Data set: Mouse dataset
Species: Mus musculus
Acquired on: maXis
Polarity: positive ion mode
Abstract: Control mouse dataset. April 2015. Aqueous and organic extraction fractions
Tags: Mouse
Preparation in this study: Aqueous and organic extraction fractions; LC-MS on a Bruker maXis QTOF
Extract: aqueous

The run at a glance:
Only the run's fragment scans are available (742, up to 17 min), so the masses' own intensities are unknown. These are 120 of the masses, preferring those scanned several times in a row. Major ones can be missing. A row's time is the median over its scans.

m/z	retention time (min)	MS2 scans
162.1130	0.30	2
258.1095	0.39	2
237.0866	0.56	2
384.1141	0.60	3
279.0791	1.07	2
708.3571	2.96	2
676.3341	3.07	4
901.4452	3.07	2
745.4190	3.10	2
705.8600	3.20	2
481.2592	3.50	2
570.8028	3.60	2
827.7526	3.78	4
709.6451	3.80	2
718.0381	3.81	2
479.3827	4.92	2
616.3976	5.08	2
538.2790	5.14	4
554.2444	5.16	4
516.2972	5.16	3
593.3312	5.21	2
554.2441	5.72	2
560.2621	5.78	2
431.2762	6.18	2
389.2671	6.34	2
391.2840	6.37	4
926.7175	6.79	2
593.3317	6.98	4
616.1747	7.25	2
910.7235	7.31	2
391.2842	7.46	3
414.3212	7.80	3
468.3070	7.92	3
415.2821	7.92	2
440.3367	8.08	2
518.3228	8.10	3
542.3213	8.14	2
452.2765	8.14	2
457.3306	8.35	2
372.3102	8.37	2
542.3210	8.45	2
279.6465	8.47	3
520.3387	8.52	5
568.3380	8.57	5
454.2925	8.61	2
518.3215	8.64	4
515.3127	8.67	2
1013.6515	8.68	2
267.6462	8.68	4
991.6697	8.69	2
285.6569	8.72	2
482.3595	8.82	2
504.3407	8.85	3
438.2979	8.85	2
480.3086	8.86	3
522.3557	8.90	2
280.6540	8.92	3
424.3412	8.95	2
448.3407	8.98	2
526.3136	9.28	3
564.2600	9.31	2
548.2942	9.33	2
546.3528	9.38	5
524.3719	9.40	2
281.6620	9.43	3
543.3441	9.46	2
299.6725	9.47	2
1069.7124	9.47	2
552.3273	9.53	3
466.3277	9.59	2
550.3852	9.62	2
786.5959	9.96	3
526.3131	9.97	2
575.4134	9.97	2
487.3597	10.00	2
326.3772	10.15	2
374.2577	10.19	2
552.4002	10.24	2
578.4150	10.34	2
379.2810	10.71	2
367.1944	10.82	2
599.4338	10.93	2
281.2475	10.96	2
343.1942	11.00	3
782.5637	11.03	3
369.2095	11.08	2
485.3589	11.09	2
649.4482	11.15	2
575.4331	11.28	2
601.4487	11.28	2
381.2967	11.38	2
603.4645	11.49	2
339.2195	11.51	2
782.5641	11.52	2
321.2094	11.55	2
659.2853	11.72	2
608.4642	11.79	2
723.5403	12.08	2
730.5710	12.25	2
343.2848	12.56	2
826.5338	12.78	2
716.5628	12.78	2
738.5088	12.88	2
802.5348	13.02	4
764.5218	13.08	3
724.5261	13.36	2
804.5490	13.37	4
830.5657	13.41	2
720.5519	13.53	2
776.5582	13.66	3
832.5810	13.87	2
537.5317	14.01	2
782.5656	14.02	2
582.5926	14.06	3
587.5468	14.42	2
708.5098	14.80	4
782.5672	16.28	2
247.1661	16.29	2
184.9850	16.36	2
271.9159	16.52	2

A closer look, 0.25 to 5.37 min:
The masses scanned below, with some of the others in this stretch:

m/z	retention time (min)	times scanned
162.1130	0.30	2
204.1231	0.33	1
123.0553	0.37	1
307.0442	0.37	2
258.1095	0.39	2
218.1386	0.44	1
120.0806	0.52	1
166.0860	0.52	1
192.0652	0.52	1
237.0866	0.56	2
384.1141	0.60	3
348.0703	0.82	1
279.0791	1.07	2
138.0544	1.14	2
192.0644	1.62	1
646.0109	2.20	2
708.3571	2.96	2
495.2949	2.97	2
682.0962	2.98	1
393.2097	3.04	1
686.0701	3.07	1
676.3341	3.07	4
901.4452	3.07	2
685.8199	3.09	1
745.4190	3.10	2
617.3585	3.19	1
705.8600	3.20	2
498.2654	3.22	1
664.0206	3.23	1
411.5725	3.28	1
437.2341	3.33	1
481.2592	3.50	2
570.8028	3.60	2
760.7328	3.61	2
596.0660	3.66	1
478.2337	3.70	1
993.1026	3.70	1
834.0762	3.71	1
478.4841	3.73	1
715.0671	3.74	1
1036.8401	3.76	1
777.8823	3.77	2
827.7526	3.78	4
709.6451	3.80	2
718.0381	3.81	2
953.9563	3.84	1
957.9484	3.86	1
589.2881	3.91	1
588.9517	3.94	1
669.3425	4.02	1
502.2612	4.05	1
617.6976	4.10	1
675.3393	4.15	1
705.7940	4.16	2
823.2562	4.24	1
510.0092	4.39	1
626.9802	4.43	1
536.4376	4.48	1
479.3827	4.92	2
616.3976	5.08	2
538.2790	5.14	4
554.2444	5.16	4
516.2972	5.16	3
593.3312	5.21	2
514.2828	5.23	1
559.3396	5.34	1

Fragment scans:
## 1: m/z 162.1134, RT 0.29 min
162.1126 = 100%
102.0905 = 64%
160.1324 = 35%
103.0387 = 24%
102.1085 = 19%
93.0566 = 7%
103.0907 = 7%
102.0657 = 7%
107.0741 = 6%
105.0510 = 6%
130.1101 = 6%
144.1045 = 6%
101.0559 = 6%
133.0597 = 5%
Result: The ion is C7H16NO3+. A better scan would help confirm this. Estimated probability 0.93.
Peak assignments:
m/z 93.0566 C6H7N+•
m/z 102.0905 C5H12NO+
m/z 103.0387 C4H7O3+
m/z 162.1126 precursor

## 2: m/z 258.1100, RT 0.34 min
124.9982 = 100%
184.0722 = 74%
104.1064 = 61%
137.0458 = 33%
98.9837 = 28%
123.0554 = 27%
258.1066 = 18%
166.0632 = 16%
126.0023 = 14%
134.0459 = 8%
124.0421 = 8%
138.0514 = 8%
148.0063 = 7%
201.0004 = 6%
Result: The ion is C8H21NO6P+. Estimated probability 1.00.
Peak assignments:
m/z 98.9837 H4O4P+
m/z 104.1064 C5H14NO+
m/z 124.9982 C2H6O4P+
m/z 137.0458 C7H7NO2+•
m/z 166.0632 C5H13NO3P+
m/z 258.1066 precursor

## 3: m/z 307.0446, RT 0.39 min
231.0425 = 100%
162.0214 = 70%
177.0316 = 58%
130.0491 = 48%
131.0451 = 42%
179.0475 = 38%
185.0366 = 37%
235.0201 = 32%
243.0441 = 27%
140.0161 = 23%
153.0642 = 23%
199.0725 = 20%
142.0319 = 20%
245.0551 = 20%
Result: Small ions: 130.0491 C5H8NO3+. No confident formula. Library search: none.

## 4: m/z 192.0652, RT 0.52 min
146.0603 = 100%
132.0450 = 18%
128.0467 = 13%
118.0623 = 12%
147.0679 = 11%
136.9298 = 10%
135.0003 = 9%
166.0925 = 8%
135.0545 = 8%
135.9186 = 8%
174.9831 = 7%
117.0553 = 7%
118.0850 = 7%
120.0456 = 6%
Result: C10H10NO3+; most likely C10H9NO3 as [M+H]+. No structure assigned. Estimated probability 0.87.
Ranked candidates for C10H9NO3 [M+H]+:
(2-oxo-2,3-dihydro-1H-indol-3-yl)acetic acid, O=C(O)CC1C(O)=Nc2ccccc21: 0.28
something else: 0.72
Peak assignments:
m/z 146.0603 C9H8NO+
m/z 147.0679 C9H9NO+•

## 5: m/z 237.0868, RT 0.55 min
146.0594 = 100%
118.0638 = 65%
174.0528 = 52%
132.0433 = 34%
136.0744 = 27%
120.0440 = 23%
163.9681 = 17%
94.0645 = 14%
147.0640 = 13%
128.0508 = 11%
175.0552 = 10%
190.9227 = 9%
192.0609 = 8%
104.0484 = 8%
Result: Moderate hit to Formylkynurenine, C(=O)(CC(N)C(=O)O)c1ccccc1NC=O; C11H12N2O4 as [M+H]+. The formula is firmer than the structure.
Peak assignments:
m/z 94.0645 C6H8N+
m/z 104.0484 C7H6N+
m/z 118.0638 C8H8N+
m/z 120.0440 C7H6NO+
m/z 132.0433 C8H6NO+
m/z 136.0744 C8H10NO+
m/z 146.0594 C9H8NO+
m/z 174.0528 C10H8NO2+

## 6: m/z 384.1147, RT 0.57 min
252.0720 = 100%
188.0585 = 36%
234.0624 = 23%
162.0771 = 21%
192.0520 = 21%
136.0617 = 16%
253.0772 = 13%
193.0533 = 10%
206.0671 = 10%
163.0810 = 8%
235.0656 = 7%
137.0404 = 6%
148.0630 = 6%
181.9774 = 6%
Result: C14H17N5O8, [M+H]+: S-N6-succinyladenosine or an isomer (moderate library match). O=C(O)CC(Nc1ncnc2c1ncn2C1OC(CO)C(O)C1O)C(=O)O.
Peak assignments:
m/z 136.0617 C5H6N5+
m/z 162.0771 C7H8N5+
m/z 188.0585 C10H8N2O2+•
m/z 206.0671 C8H8N5O2+
m/z 252.0720 C9H10N5O4+

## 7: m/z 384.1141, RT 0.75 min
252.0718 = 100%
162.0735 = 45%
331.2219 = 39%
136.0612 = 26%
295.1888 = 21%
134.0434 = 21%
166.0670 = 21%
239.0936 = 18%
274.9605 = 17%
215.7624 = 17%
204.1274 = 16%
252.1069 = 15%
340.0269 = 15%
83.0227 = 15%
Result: Likely S-N6-succinyladenosine, O=C(O)CC(Nc1ncnc2c1ncn2C1OC(CO)C(O)C1O)C(=O)O or a close isomer (C14H17N5O8, [M+H]+). Estimated probability 0.76.
Ranked candidates for C14H17N5O8 [M+H]+:
S-N6-succinyladenosine, O=C(O)CC(Nc1ncnc2c1ncn2C1OC(CO)C(O)C1O)C(=O)O: 0.47
Nc1nc2c(c(=O)[nH]1)n(CC=CC(=O)O)c(=O)n2C1OC(CO)C(O)C1O: 0.03
something else: 0.50
Peak assignments:
m/z 83.0227 C3H3N2O+
m/z 134.0434 C4H8NO4+
m/z 136.0612 C5H6N5+
m/z 252.0718 C9H10N5O4+

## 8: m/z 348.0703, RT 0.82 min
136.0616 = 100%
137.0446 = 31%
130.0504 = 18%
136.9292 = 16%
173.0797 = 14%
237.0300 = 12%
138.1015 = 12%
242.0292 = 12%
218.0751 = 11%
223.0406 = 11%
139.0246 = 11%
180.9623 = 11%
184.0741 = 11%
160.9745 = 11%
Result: Tentatively adenosine 5'-monophosphate, Nc1ncnc2c1ncn2C1OC(COP(=O)(O)O)C(O)C1O or a related isomer (C10H14N5O7P, [M+H]+). Estimated probability 0.58.
Ranked candidates for C10H14N5O7P [M+H]+:
adenosine 5'-monophosphate, Nc1ncnc2c1ncn2C1OC(COP(=O)(O)O)C(O)C1O: 0.38
7-(5-O-phosphono-ribofuranosyl)-7H-purin-2-amine, N=c1nc2ncn(C3OC(COP(=O)(O)O)C(O)C3O)c2c[nH]1: 0.04
2'-Adenylic acid, Nc1ncnc2c1ncn2C1OC(CO)C(O)C1OP(=O)(O)O: 0.04
something else: 0.54
Peak assignments:
m/z 130.0504 C5H8NO3+
m/z 138.1015 C7H12N3+
m/z 139.0246 C4H3N4O2+
m/z 160.9745 C3H2N2O4P+
m/z 180.9623 C2H2N2O6P+
m/z 237.0300 C9H8N3O3P+•

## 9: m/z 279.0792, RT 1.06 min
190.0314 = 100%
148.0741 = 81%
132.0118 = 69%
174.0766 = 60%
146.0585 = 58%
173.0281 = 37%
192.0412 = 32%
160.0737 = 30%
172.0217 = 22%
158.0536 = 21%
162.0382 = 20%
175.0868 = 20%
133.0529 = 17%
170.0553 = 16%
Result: Tentatively O=C(O)C1CSC(Cc2c[nH]c3ccc(O)cc23)N1 (C13H14N2O3S, [M+H]+). Estimated probability 0.54. Likely class: Carboxylic acids and derivatives.
Ranked candidates for C13H14N2O3S [M+H]+:
O=C(O)C1CSC(Cc2c[nH]c3ccc(O)cc23)N1: 0.54
something else: 0.46
Peak assignments:
m/z 132.0118 C4H6NO2S+
m/z 146.0585 C9H8NO+
m/z 148.0741 C9H10NO+
m/z 160.0737 C10H10NO+
m/z 172.0217 C10H6NS+
m/z 173.0281 C10H7NS+•
m/z 174.0766 C10H10N2O+•
m/z 175.0868 C10H11N2O+
m/z 190.0314 C10H8NOS+

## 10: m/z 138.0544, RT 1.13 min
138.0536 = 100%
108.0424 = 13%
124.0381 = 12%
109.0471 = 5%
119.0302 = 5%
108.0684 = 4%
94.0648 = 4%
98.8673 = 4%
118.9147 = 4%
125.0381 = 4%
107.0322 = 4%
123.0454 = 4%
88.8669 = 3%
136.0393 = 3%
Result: The ion is C7H8NO2+.

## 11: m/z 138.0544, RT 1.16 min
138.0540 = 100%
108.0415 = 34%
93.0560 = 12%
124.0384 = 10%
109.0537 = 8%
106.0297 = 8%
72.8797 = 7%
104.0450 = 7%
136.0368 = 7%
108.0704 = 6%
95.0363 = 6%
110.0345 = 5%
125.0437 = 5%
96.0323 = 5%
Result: The ion is C7H8NO2+.

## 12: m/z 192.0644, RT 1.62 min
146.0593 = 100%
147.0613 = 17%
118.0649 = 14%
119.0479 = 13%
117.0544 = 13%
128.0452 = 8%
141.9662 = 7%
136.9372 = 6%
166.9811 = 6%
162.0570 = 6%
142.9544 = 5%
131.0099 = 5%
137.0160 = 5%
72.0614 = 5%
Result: C10H10NO3+; most likely C10H9NO3 as [M+H]+. No structure assigned. A better scan would help confirm this. Estimated probability 0.84.
Peak assignments:
m/z 118.0649 C8H8N+
m/z 119.0479 C8H7O+
m/z 146.0593 C9H8NO+

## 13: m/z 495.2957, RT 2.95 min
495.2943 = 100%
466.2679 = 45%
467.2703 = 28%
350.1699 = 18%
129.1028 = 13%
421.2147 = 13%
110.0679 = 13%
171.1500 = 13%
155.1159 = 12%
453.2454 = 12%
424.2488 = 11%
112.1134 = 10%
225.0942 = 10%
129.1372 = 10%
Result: The ion is C28H39N4O4+. A better scan would help confirm this.

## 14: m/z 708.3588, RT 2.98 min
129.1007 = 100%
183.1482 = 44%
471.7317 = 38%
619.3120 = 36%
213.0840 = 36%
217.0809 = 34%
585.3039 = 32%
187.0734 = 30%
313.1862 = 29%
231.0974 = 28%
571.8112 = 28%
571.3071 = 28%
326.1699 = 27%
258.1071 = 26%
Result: No confident formula. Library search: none.

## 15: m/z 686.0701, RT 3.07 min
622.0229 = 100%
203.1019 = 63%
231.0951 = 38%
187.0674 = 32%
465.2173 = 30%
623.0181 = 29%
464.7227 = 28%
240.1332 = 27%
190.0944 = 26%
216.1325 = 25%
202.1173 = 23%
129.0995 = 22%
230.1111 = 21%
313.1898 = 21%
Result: No confident formula. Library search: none.

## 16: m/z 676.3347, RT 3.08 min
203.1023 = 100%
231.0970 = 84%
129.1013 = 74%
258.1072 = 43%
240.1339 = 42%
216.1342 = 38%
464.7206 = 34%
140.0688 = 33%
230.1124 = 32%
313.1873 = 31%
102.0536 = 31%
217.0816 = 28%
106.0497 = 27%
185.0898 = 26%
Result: Small ions: 106.0497 C3H8NO3+, 102.0536 C4H8NO2+. No confident formula. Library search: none.

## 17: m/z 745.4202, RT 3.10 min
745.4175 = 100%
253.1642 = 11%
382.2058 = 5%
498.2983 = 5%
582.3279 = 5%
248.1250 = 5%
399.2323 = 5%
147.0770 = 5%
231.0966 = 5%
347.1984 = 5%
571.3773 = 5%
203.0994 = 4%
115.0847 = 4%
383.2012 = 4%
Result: Small ions: 115.0847 C5H11N2O+. No confident formula. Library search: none.

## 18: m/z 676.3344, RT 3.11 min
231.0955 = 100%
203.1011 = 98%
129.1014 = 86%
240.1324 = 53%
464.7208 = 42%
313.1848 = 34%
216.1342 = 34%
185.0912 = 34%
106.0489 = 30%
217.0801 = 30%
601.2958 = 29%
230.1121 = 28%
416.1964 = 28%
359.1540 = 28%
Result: Small ions: 106.0489 C3H8NO3+. No confident formula. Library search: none.

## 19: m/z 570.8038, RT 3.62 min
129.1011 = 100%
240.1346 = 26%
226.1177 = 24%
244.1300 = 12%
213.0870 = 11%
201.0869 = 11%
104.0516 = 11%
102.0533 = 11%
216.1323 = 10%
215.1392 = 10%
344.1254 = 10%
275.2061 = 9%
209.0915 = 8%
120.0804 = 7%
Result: Small ions: 120.0804 C8H10N+, 102.0533 C4H8NO2+. No confident formula. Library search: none.

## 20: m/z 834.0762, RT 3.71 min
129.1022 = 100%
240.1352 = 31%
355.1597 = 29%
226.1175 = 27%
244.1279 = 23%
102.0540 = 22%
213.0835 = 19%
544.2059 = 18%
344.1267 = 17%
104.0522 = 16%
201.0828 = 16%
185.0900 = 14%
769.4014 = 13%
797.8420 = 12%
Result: Small ions: 129.1022 C6H13N2O+, 102.0540 C4H8NO2+. No confident formula. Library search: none.

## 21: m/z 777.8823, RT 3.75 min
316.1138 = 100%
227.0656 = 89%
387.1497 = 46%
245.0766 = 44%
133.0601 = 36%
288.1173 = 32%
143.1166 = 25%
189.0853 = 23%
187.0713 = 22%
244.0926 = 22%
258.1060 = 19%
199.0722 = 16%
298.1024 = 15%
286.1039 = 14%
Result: No confident formula. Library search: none.

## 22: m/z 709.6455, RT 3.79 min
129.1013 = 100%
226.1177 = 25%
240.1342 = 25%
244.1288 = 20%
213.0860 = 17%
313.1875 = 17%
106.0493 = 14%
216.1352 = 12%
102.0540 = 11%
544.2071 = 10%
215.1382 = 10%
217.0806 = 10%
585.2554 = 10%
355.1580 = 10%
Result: Small ions: 106.0493 C3H8NO3+, 102.0540 C4H8NO2+. Formula candidates: C43H85N2O5+ 0.21. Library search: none.

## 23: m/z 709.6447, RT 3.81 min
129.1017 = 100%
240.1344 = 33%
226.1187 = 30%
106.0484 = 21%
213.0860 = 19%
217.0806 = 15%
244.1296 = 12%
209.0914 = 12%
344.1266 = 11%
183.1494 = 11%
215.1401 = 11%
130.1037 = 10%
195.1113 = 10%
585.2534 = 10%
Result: Small ions: 106.0484 C3H8NO3+. No confident formula. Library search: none.

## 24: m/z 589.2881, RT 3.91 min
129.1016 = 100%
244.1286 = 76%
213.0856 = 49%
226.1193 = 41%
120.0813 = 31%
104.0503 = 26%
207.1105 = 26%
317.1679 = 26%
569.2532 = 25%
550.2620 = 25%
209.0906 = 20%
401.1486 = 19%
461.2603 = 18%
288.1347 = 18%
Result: Small ions: 120.0813 C8H10N+. Often a marker: 120.0813 (phenylalanine immonium); isomers are possible. No confident formula. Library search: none.

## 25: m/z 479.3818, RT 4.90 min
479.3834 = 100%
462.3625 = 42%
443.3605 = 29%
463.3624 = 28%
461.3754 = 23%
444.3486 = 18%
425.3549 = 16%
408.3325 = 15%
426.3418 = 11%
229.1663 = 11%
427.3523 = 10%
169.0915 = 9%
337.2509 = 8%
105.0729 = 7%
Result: The ion is C28H51N2O4+. A better scan would help confirm this.

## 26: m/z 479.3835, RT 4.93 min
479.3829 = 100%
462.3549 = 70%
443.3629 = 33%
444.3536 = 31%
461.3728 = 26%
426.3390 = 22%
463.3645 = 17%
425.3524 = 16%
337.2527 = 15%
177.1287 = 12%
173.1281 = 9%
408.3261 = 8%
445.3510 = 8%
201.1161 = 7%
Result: Tentatively Putrescine-CA, CC(CCC(=O)NCCCCN)C1CCC2C3C(O)CC4CC(O)CCC4(C)C3CC(O)C12C or a related isomer (C28H50N2O4, [M+H]+). Estimated probability 0.59. Likely class: Steroids and steroid derivatives.
Ranked candidates for C28H50N2O4 [M+H]+:
Putrescine-CA, CC(CCC(=O)NCCCCN)C1CCC2C3C(O)CC4CC(O)CCC4(C)C3CC(O)C12C: 0.22
CC(CCC(=O)NCCCCN)C1CCC2C3C(O)C(O)C4CC(O)CCC4(C)C3CCC12C (in silico): 0.10
CC(CCC(=O)NCCN(C)C)C1CCC2C3C(O)CC4CC(O)CCC4(C)C3CC(O)C12C: 0.05
something else: 0.63
Peak assignments:
m/z 173.1281 C8H17N2O2+
m/z 408.3261 C28H42NO+
m/z 425.3524 C28H45N2O+
m/z 443.3629 C28H47N2O2+
m/z 445.3510 C28H47NO3+•
m/z 461.3728 C28H49N2O3+
m/z 462.3549 C28H48NO4+
m/z 463.3645 C28H49NO4+•
m/z 479.3829 precursor

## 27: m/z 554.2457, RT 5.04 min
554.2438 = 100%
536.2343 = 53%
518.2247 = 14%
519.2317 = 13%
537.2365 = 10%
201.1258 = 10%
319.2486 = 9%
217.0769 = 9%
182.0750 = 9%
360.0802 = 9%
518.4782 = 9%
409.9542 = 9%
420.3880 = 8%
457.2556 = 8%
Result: Losses from the precursor: H2O to 536.2343, 2 H2O to 518.2247. No confident formula. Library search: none.

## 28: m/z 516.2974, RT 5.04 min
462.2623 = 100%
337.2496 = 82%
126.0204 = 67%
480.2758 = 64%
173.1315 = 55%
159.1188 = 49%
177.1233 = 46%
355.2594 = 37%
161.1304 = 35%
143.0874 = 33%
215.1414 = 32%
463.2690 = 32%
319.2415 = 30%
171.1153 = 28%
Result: C26H45NO7S, [M+H]+: taurohyocholic acid or an isomer (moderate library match). OC1CCC2(C)C(C1)C(O)C(O)C1C3CCC(C(C)CCC(=O)NCCS(=O)(=O)O)C3(C)CCC12.
Peak assignments:
m/z 126.0204 C2H8NO3S+
m/z 159.1188 C9H19S+
m/z 161.1304 C12H17+
m/z 173.1315 C13H17+
m/z 215.1414 C15H19O+
m/z 337.2496 C24H33O+
m/z 355.2594 C24H35O2+
m/z 463.2690 C23H43O7S+
m/z 480.2758 C26H42NO5S+

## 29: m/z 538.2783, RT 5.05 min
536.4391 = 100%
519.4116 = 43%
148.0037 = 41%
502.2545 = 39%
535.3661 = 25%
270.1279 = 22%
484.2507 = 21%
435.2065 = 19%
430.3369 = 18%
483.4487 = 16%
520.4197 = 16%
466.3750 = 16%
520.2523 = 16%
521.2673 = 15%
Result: Elutes with scan 28, and together they fit one molecule, C26H45NO7S, as [M+H]+ there and [M+Na]+ here. That would make the ion C26H45NNaO7S+.

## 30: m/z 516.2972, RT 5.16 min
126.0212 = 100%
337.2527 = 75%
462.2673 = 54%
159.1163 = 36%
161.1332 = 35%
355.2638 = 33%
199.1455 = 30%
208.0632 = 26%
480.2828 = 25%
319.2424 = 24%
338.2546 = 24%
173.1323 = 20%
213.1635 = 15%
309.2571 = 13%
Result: C26H46NO7S+; most likely C26H45NO7S as [M+H]+. No structure assigned. Estimated probability 0.95.
Peak assignments:
m/z 126.0212 C2H8NO3S+
m/z 159.1163 C12H15+
m/z 173.1323 C13H17+
m/z 208.0632 C7H14NO4S+
m/z 213.1635 C16H21+
m/z 462.2673 C26H40NO4S+

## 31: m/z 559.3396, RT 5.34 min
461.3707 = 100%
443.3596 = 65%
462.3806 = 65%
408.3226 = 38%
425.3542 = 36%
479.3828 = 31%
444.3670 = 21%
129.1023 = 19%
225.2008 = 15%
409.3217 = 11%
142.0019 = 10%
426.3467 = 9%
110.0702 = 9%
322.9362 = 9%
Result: C28H51N2O7S+; most likely C28H50N2O7S as [M+H]+. No structure assigned. Estimated probability 0.85.
Ranked candidates for C28H50N2O7S [M+H]+:
CC(CCC(=O)NCCCCN)C1CCC2C3C(O)CC4CC(OS(=O)(=O)O)CCC4(C)C3CC(O)C12C (in silico): 0.17
CC(CCC(=O)NCCCCN)C1CCC2C3C(O)CC4CC(O)CCC4(C)C3CC(OS(=O)(=O)O)C12C (in silico): 0.04
CC(CCC(=O)NCCCCN)C1CCC2C3C(OS(=O)(=O)O)CC4CC(O)CCC4(C)C3CC(O)C12C (in silico): 0.03
something else: 0.76
Peak assignments:
m/z 129.1023 C6H13N2O+
m/z 408.3226 C25H44O4+•
m/z 425.3542 C25H49N2OS+
m/z 444.3670 C25H50NO5+
m/z 461.3707 C28H49N2O3+
m/z 462.3806 C28H50N2O3+•
m/z 479.3828 C28H51N2O4+

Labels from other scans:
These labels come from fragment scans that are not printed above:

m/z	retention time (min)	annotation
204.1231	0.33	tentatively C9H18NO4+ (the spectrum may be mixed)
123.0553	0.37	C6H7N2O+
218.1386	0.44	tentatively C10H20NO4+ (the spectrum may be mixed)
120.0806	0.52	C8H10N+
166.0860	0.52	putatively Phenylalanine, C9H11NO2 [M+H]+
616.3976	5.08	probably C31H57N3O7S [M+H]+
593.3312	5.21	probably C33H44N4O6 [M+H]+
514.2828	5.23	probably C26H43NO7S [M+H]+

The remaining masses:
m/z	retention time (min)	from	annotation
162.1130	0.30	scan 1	probably C7H16NO3+
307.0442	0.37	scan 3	unassigned
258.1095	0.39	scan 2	C8H21NO6P+
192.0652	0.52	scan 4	probably C10H9NO3 [M+H]+
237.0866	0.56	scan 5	tentatively Formylkynurenine or an isomer, C11H12N2O4 [M+H]+
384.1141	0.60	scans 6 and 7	likely S-N6-succinyladenosine or an isomer, C14H17N5O8 [M+H]+
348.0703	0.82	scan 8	tentatively adenosine 5'-monophosphate or an isomer, C10H14N5O7P [M+H]+
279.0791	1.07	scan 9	tentatively O=C(O)C1CSC(Cc2c[nH]c3ccc(O)cc23)N1, C13H14N2O3S [M+H]+
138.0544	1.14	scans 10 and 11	probably C7H8NO2+
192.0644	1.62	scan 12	probably C10H9NO3 [M+H]+
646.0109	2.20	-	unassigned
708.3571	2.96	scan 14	unassigned
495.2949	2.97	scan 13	probably C28H39N4O4+
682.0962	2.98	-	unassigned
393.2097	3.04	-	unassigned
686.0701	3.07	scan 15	unassigned
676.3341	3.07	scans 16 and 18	unassigned
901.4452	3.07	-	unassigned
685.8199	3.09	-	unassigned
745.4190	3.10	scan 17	unassigned
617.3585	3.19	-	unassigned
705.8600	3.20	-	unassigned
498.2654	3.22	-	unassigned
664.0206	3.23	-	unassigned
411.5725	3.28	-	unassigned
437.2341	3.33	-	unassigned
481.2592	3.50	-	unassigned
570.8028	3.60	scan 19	unassigned
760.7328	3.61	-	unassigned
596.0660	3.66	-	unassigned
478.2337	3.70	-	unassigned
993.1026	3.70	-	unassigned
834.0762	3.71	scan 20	unassigned
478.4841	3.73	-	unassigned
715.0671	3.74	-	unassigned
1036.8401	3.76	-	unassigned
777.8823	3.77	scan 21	unassigned
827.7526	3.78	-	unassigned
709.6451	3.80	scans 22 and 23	unassigned
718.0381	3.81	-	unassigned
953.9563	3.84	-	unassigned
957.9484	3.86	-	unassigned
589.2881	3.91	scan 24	unassigned
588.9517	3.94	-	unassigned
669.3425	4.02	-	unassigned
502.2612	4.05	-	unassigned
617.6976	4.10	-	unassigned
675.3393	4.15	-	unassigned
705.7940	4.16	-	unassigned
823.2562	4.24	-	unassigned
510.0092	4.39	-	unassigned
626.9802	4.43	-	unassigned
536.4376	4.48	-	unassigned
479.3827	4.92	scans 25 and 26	tentatively Putrescine-CA or an isomer, C28H50N2O4 [M+H]+
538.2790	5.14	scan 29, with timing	probably [M+Na]+ of the molecule that gives 516.2972 (tentatively taurohyocholic acid or an isomer)
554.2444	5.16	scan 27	unassigned
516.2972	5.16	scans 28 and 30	tentatively taurohyocholic acid or an isomer, C26H45NO7S [M+H]+
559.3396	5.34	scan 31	probably C28H50N2O7S [M+H]+

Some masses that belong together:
- At 5.16 min, 2 masses probably come from one molecule, tentatively taurohyocholic acid or an isomer (C26H45NO7S): 516.2972 [M+H]+ and 538.2790 [M+Na]+.